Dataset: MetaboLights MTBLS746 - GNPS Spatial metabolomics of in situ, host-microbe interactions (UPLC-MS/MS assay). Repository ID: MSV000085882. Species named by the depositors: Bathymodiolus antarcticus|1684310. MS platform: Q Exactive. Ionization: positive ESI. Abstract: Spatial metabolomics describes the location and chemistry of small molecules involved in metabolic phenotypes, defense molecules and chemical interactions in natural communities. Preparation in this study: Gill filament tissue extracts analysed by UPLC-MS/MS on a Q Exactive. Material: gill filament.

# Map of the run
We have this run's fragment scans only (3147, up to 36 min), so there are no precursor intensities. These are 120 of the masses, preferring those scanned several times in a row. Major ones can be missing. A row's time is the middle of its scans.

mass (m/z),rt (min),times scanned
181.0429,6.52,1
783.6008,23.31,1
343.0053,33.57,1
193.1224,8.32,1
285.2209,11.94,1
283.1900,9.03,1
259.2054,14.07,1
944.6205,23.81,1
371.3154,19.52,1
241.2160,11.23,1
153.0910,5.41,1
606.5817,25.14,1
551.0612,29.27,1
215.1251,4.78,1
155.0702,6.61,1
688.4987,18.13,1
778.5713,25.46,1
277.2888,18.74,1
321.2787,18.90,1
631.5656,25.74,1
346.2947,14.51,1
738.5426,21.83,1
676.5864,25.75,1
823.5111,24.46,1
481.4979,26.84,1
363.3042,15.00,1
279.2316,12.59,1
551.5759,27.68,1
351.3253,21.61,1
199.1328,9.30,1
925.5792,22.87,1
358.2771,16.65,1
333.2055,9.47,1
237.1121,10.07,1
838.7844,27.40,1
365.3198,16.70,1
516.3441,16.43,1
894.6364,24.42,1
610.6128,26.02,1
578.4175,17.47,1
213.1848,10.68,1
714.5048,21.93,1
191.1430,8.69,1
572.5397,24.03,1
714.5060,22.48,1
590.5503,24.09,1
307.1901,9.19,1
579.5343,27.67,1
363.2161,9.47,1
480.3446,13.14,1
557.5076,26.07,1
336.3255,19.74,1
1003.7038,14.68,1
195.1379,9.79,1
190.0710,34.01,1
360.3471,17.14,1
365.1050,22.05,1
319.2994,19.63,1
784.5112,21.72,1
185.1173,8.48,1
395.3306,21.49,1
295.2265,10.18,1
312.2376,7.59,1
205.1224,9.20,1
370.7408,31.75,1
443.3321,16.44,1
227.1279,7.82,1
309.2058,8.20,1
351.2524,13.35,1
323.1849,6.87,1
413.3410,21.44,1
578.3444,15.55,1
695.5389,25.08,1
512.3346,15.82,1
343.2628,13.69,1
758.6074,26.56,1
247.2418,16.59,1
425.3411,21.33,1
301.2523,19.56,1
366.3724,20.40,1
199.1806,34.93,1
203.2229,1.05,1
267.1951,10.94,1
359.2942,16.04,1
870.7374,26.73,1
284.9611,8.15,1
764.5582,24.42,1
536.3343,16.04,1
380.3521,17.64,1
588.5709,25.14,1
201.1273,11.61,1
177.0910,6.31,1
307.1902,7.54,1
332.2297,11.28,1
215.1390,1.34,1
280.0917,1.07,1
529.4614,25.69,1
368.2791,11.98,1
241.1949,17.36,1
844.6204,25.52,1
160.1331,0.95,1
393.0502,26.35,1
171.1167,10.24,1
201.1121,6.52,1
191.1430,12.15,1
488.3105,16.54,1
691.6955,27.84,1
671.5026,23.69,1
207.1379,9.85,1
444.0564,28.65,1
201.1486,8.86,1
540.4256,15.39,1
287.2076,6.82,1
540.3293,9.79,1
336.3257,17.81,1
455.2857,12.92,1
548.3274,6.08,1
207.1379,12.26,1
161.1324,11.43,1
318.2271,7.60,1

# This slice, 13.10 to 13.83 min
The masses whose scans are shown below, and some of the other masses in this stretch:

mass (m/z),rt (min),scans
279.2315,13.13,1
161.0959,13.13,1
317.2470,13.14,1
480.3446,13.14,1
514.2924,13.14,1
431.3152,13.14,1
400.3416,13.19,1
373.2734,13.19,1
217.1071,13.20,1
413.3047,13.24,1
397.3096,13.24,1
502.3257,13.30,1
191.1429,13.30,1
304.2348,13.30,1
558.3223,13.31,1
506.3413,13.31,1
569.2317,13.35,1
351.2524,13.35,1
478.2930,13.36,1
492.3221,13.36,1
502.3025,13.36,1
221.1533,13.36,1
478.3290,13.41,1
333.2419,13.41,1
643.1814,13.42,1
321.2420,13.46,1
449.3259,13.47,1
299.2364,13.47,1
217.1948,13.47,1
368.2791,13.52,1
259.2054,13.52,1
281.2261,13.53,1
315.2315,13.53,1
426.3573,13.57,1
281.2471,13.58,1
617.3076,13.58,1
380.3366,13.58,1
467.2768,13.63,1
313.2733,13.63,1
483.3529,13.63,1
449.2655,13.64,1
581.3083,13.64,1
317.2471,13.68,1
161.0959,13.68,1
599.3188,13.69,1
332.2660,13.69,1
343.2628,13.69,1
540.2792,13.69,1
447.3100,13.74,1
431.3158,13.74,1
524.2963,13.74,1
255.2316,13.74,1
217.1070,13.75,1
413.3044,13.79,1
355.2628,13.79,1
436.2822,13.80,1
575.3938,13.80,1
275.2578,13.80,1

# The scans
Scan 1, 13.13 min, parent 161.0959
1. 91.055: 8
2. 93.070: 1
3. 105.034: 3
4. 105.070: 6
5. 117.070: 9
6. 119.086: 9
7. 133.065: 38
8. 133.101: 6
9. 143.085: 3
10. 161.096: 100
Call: The ion is C11H13O+.
Peaks: 161.096 C11H13O+ precursor; 143.085 C11H11+; 133.101 C10H13+; 133.065 C9H9O+; 119.086 C9H11+; 117.070 C9H9+; 105.070 C8H9+; 105.034 C7H5O+; 91.055 C7H7+

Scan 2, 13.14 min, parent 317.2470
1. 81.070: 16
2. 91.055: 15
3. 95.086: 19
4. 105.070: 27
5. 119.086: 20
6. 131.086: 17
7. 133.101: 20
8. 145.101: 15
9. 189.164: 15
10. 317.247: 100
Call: The ion is C21H33O2+.
Peaks: 317.247 C21H33O2+ precursor; 189.164 C14H21+; 145.101 C11H13+; 133.101 C10H13+; 131.086 C10H11+; 119.086 C9H11+; 105.070 C8H9+; 95.086 C7H11+; 91.055 C7H7+; 81.070 C6H9+

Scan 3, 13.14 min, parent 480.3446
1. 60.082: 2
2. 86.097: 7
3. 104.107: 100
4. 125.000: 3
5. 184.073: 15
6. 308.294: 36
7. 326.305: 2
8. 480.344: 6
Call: The ion is C24H51NO6P+. Class: Glycerophospholipids.
Peaks: 480.344 C24H51NO6P+ precursor; 184.073 C5H15NO4P+; 104.107 C5H14NO+; 86.097 C5H12N+

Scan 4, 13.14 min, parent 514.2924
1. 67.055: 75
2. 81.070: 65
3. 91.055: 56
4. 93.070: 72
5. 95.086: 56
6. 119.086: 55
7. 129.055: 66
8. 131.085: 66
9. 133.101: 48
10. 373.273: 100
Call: Formula only (level 4): ion C26H45NO7P+; adduct uncertain.
Peaks: 133.101 C10H13+; 131.085 C10H11+; 129.055 C6H9O3+; 119.086 C9H11+; 95.086 C7H11+; 93.070 C7H9+; 91.055 C7H7+; 81.070 C6H9+; 67.055 C5H7+

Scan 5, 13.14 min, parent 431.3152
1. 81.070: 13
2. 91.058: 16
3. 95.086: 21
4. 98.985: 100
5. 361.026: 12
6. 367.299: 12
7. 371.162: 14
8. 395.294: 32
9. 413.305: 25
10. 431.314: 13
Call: The ion is C27H43O4+.

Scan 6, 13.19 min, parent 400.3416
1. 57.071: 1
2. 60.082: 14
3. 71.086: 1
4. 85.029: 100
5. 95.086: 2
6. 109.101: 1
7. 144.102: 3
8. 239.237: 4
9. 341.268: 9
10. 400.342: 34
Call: The ion is C23H46NO4+. Class: Fatty Acyls.
Peaks: 400.342 C23H46NO4+ precursor; 85.029 C4H5O2+; 60.082 C3H10N+

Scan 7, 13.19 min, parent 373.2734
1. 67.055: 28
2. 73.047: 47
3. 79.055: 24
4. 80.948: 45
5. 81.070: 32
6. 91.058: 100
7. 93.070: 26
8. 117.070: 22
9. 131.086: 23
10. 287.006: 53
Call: The ion is C24H37O3+.
Peaks: 131.086 C10H11+; 117.070 C9H9+; 93.070 C7H9+; 81.070 C6H9+; 79.055 C6H7+; 67.055 C5H7+

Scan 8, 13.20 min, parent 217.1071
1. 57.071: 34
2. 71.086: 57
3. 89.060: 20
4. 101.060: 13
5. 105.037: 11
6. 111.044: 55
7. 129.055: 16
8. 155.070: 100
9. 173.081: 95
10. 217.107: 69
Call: Tentative composition C10H17O5+.
Peaks: 217.107 C10H17O5+ precursor; 173.081 C8H13O4+; 155.070 C8H11O3+; 129.055 C6H9O3+; 111.044 C6H7O2+; 101.060 C5H9O2+; 89.060 C4H9O2+; 71.086 C5H11+; 57.071 C4H9+

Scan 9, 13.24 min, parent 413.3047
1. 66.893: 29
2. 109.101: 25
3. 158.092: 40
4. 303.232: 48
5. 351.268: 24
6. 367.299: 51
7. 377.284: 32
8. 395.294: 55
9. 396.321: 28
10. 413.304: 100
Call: The ion is C27H41O3+.
Peaks: 413.304 C27H41O3+ precursor; 377.284 C27H37O+; 351.268 C25H35O+; 109.101 C8H13+

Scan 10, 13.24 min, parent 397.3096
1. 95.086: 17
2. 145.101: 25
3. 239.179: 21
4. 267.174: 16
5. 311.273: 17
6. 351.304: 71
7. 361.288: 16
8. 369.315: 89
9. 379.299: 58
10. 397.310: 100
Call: The ion is C27H41O2+.

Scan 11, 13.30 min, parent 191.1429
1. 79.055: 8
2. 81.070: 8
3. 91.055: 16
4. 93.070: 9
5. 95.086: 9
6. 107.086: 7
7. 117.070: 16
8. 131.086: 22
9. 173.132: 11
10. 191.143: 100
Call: The ion is C13H19O+.
Peaks: 191.143 C13H19O+ precursor; 173.132 C13H17+; 131.086 C10H11+; 117.070 C9H9+; 107.086 C8H11+; 95.086 C7H11+; 93.070 C7H9+; 91.055 C7H7+; 81.070 C6H9+; 79.055 C6H7+

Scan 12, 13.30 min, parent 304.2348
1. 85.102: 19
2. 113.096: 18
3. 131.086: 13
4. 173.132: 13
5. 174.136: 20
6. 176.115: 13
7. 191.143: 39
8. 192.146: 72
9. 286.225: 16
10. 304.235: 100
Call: Neutral losses: H2O to 286.225. Fragments with one fitting formula: 174.136 C6H16N5O+, 113.096 C7H13O+, 85.102 C6H13+.

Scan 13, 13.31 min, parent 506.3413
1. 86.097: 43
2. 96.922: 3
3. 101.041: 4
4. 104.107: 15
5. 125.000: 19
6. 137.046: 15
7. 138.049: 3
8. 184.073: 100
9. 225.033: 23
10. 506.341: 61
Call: Fragments with one fitting formula: 137.046 C5H5N4O+, 104.107 C5H14NO+, 86.097 C5H12N+.

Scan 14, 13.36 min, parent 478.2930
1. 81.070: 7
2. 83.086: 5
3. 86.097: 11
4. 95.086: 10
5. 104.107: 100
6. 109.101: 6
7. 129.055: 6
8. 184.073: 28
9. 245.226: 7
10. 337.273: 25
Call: The ion is C23H45NO7P+.
Peaks: 245.226 C18H29+; 184.073 C5H15NO4P+; 129.055 C6H9O3+; 109.101 C8H13+; 104.107 C5H14NO+; 95.086 C7H11+; 86.097 C5H12N+; 83.086 C6H11+; 81.070 C6H9+

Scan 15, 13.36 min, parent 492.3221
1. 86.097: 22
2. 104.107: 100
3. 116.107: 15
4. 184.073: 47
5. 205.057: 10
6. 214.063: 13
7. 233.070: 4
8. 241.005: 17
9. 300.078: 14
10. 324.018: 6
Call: Fragments with one fitting formula: 116.107 C6H14NO+, 104.107 C5H14NO+, 86.097 C5H12N+. Often a marker: 104.107 (choline); isomers are possible.

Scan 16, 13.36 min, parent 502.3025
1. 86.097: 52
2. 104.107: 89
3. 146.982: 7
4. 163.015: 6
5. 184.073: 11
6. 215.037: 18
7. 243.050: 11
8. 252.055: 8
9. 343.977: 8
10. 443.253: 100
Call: Fragments with one fitting formula: 104.107 C5H14NO+, 86.097 C5H12N+. Often a marker: 104.107 (choline); isomers are possible.

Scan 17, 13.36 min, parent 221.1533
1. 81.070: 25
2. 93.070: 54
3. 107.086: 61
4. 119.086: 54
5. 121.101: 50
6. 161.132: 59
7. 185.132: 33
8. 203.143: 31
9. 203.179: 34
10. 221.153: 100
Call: The ion is C14H21O2+.
Peaks: 221.153 C14H21O2+ precursor; 203.143 C14H19O+; 185.132 C14H17+; 161.132 C12H17+; 119.086 C9H11+; 107.086 C8H11+; 93.070 C7H9+; 81.070 C6H9+

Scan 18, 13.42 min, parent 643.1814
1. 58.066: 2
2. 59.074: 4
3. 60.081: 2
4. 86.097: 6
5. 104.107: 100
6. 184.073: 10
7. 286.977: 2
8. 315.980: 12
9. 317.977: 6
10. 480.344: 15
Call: Fragments with one fitting formula: 104.107 C5H14NO+, 86.097 C5H12N+. Often a marker: 104.107 (choline); isomers are possible.

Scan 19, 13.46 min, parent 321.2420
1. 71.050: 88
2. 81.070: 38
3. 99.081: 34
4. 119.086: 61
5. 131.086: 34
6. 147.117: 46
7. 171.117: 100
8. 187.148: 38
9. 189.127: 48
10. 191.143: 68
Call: The ion is C20H33O3+.
Peaks: 191.143 C13H19O+; 189.127 C13H17O+; 187.148 C14H19+; 171.117 C13H15+; 147.117 C11H15+; 131.086 C10H11+; 119.086 C9H11+; 99.081 C6H11O+; 81.070 C6H9+; 71.050 C4H7O+

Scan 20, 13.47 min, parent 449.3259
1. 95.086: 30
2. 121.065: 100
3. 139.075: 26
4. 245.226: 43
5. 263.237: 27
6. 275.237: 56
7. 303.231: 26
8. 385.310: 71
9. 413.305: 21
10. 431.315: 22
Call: The ion is C27H45O5+.
Peaks: 245.226 C18H29+; 139.075 C8H11O2+; 121.065 C8H9O+; 95.086 C7H11+

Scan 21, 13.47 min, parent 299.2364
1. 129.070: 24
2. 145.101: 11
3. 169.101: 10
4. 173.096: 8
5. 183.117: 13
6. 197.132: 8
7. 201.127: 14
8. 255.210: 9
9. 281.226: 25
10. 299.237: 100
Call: The ion is C21H31O+.
Peaks: 299.237 C21H31O+ precursor; 255.210 C19H27+; 201.127 C14H17O+; 197.132 C15H17+; 183.117 C14H15+; 173.096 C12H13O+; 169.101 C13H13+; 145.101 C11H13+; 129.070 C10H9+

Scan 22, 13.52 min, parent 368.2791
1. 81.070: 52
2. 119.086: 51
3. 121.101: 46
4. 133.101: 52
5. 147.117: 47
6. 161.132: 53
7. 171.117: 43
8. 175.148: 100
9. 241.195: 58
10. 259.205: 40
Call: Tentatively the lipid MG 18:4 (C21H34O4, [M+NH4]+).
Peaks: 259.205 C18H27O+; 241.195 C18H25+; 175.148 C13H19+; 171.117 C13H15+; 161.132 C12H17+; 147.117 C11H15+; 133.101 C10H13+; 119.086 C9H11+; 81.070 C6H9+

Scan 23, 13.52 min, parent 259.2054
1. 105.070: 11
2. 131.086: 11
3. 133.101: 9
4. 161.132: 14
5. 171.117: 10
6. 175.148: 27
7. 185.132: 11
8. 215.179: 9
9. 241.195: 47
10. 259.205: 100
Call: The ion is C18H27O+. May be an in-source fragment.
Peaks: 259.205 C18H27O+ precursor; 241.195 C18H25+; 215.179 C16H23+; 185.132 C14H17+; 175.148 C13H19+; 171.117 C13H15+; 161.132 C12H17+; 133.101 C10H13+; 131.086 C10H11+; 105.070 C8H9+

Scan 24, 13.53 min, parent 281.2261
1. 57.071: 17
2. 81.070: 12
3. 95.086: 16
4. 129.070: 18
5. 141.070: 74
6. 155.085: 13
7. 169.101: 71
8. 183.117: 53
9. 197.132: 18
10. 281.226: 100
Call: The ion is C21H29+.
Peaks: 281.226 C21H29+ precursor; 197.132 C15H17+; 183.117 C14H15+; 169.101 C13H13+; 155.085 C12H11+; 141.070 C11H9+; 129.070 C10H9+; 95.086 C7H11+; 81.070 C6H9+; 57.071 C4H9+

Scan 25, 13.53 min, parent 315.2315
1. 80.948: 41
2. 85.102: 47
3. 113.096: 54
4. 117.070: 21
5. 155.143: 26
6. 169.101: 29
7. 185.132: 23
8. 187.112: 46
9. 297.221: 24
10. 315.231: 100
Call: The ion is C21H31O2+.
Peaks: 315.231 C21H31O2+ precursor; 187.112 C13H15O+; 185.132 C14H17+; 169.101 C13H13+; 155.143 C10H19O+; 117.070 C9H9+; 113.096 C7H13O+; 85.102 C6H13+

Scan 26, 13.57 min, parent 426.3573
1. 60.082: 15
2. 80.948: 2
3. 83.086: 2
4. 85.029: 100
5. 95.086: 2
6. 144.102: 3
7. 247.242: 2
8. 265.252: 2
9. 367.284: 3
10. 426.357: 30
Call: The ion is C25H48NO4+. Class: Fatty Acyls.
Peaks: 426.357 C25H48NO4+ precursor; 85.029 C4H5O2+; 60.082 C3H10N+

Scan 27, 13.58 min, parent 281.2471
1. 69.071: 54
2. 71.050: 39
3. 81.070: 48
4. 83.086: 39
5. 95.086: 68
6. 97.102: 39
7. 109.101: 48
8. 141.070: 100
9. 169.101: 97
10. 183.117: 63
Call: The ion is C18H33O2+.
Peaks: 109.101 C8H13+; 97.102 C7H13+; 95.086 C7H11+; 83.086 C6H11+; 81.070 C6H9+; 71.050 C4H7O+; 69.071 C5H9+

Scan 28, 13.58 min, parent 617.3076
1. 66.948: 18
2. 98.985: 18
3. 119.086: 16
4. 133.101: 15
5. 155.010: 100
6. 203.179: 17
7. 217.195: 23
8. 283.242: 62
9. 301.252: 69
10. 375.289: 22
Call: Fragments with one fitting formula: 133.101 C10H13+, 119.086 C9H11+.

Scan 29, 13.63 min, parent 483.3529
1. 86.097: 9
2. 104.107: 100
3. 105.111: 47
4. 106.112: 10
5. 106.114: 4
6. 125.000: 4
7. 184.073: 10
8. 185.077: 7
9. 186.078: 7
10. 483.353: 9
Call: Tentative composition C24H51O9+. This spectrum alone may not be enough to confirm it. Much of the strong signal is not assigned to this ion.

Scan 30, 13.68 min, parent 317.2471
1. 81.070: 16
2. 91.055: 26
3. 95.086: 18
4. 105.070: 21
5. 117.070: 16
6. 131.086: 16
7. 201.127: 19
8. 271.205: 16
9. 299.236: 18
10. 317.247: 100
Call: The ion is C21H33O2+.
Peaks: 317.247 C21H33O2+ precursor; 201.127 C14H17O+; 131.086 C10H11+; 117.070 C9H9+; 105.070 C8H9+; 95.086 C7H11+; 91.055 C7H7+; 81.070 C6H9+

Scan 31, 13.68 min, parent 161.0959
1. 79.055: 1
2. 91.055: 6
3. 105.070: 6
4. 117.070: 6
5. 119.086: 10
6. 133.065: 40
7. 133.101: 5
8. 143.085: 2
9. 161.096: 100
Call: The ion is C11H13O+.
Peaks: 161.096 C11H13O+ precursor; 143.085 C11H11+; 133.101 C10H13+; 133.065 C9H9O+; 119.086 C9H11+; 117.070 C9H9+; 105.070 C8H9+; 91.055 C7H7+

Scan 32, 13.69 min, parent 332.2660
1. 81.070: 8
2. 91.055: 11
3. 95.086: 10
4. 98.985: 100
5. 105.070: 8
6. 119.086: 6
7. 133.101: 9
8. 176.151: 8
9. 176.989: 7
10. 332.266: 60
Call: Fragments with one fitting formula: 119.086 C9H11+, 105.070 C8H9+, 95.086 C7H11+, 91.055 C7H7+, 81.070 C6H9+.

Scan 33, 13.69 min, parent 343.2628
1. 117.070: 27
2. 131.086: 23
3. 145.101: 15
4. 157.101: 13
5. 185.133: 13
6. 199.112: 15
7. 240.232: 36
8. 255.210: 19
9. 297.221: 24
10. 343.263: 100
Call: Neutral losses: C2H6O to 297.221. Fragments with one fitting formula: 157.101 C12H13+, 145.101 C11H13+, 131.086 C10H11+, 117.070 C9H9+.

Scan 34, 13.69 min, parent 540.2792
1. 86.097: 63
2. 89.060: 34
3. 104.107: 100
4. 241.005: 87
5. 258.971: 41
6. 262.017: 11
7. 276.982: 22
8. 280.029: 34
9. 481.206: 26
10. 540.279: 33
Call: Fragments with one fitting formula: 104.107 C5H14NO+, 89.060 C4H9O2+, 86.097 C5H12N+. Often a marker: 104.107 (choline), 89.060 (polyethylene glycol unit), 86.097 (leucine or isoleucine immonium); isomers are possible.

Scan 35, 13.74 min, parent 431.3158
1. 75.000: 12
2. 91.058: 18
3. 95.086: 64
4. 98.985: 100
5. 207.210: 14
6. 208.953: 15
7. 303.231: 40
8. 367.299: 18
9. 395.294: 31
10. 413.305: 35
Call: The ion is C27H43O4+.

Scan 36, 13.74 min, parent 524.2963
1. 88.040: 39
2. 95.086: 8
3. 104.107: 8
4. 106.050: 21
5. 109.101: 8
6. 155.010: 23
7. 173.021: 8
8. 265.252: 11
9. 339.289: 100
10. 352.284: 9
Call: The ion is C24H47NO9P+.

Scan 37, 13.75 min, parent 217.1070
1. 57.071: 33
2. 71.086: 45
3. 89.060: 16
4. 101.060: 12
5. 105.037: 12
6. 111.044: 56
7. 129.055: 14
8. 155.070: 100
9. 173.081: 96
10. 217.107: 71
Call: Tentative composition C10H17O5+.
Peaks: 217.107 C10H17O5+ precursor; 173.081 C8H13O4+; 155.070 C8H11O3+; 129.055 C6H9O3+; 111.044 C6H7O2+; 101.060 C5H9O2+; 89.060 C4H9O2+; 71.086 C5H11+; 57.071 C4H9+

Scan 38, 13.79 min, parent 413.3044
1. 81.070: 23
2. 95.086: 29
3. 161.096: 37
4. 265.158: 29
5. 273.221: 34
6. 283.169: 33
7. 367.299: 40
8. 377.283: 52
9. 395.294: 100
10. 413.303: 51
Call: Neutral losses: CH2O2 to 367.299. Fragments with one fitting formula: 161.096 C11H13O+, 95.086 C7H11+, 81.070 C6H9+.

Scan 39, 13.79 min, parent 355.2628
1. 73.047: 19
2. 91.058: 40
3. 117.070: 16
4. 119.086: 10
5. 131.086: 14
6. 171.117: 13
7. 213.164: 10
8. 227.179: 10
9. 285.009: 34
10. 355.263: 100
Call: Fragments with one fitting formula: 171.117 C13H15+, 131.086 C10H11+, 119.086 C9H11+, 117.070 C9H9+.

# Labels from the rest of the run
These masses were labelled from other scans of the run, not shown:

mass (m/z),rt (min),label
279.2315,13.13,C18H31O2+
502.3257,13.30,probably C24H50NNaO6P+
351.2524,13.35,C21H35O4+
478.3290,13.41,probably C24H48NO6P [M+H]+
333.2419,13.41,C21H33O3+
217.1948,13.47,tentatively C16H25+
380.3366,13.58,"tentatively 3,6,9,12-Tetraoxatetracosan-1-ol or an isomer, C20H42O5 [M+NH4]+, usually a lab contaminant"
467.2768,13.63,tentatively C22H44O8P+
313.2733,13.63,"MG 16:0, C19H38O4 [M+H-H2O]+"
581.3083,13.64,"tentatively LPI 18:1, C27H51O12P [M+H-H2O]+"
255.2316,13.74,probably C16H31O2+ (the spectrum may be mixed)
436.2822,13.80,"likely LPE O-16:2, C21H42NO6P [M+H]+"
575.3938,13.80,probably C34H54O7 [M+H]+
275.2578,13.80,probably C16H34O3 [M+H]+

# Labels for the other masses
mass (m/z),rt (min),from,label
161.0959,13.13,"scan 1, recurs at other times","C11H13O+ (perhaps background, or a peak's tail)"
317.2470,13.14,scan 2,C21H33O2+
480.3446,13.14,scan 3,C24H51NO6P+
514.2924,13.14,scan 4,C26H45NO7P+
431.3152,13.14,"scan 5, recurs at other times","probably C27H43O4+ (perhaps background, or a peak's tail)"
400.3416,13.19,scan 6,C23H46NO4+
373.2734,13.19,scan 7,C24H37O3+
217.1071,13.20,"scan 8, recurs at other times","tentatively C10H17O5+ (perhaps background, or a peak's tail)"
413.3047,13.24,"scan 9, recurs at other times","C27H41O3+ (perhaps background, or a peak's tail)"
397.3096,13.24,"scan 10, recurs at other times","probably C27H41O2+ (perhaps background, or a peak's tail)"
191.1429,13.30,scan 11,C13H19O+
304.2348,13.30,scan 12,unlabelled
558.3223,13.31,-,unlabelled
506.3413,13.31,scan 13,unlabelled
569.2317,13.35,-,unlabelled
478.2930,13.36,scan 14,C23H45NO7P+
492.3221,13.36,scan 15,unlabelled
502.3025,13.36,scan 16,unlabelled
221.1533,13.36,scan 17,C14H21O2+
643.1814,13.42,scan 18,unlabelled
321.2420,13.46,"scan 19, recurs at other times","C20H33O3+ (perhaps background, or a peak's tail)"
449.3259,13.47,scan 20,C27H45O5+
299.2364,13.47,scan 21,C21H31O+
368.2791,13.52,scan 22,"tentatively MG 18:4, C21H34O4 [M+NH4]+"
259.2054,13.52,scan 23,C18H27O+
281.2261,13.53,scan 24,C21H29+
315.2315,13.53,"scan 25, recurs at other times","C21H31O2+ (perhaps background, or a peak's tail)"
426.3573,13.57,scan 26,C25H48NO4+
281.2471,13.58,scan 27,C18H33O2+
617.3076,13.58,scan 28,unlabelled
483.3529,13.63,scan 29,tentatively C24H51O9+ (the spectrum may be mixed)
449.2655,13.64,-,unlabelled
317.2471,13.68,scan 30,C21H33O2+
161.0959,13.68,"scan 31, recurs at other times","C11H13O+ (perhaps background, or a peak's tail)"
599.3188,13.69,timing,probably [M+H]+ of the molecule that gives 581.3083 (tentatively LPI 18:1)
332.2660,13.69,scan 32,unlabelled
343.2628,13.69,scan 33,unlabelled
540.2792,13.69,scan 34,unlabelled
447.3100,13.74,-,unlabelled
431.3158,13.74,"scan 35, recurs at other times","probably C27H43O4+ (perhaps background, or a peak's tail)"
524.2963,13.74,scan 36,probably C24H47NO9P+
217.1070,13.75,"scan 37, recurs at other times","tentatively C10H17O5+ (perhaps background, or a peak's tail)"
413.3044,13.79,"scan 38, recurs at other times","unlabelled (perhaps background, or a peak's tail)"
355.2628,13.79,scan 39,unlabelled

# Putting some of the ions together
- At 13.64 min, 2 masses probably come from one molecule, tentatively LPI 18:1 (C27H51O12P): 581.3083 [M+H-H2O]+ and 599.3188 [M+H]+.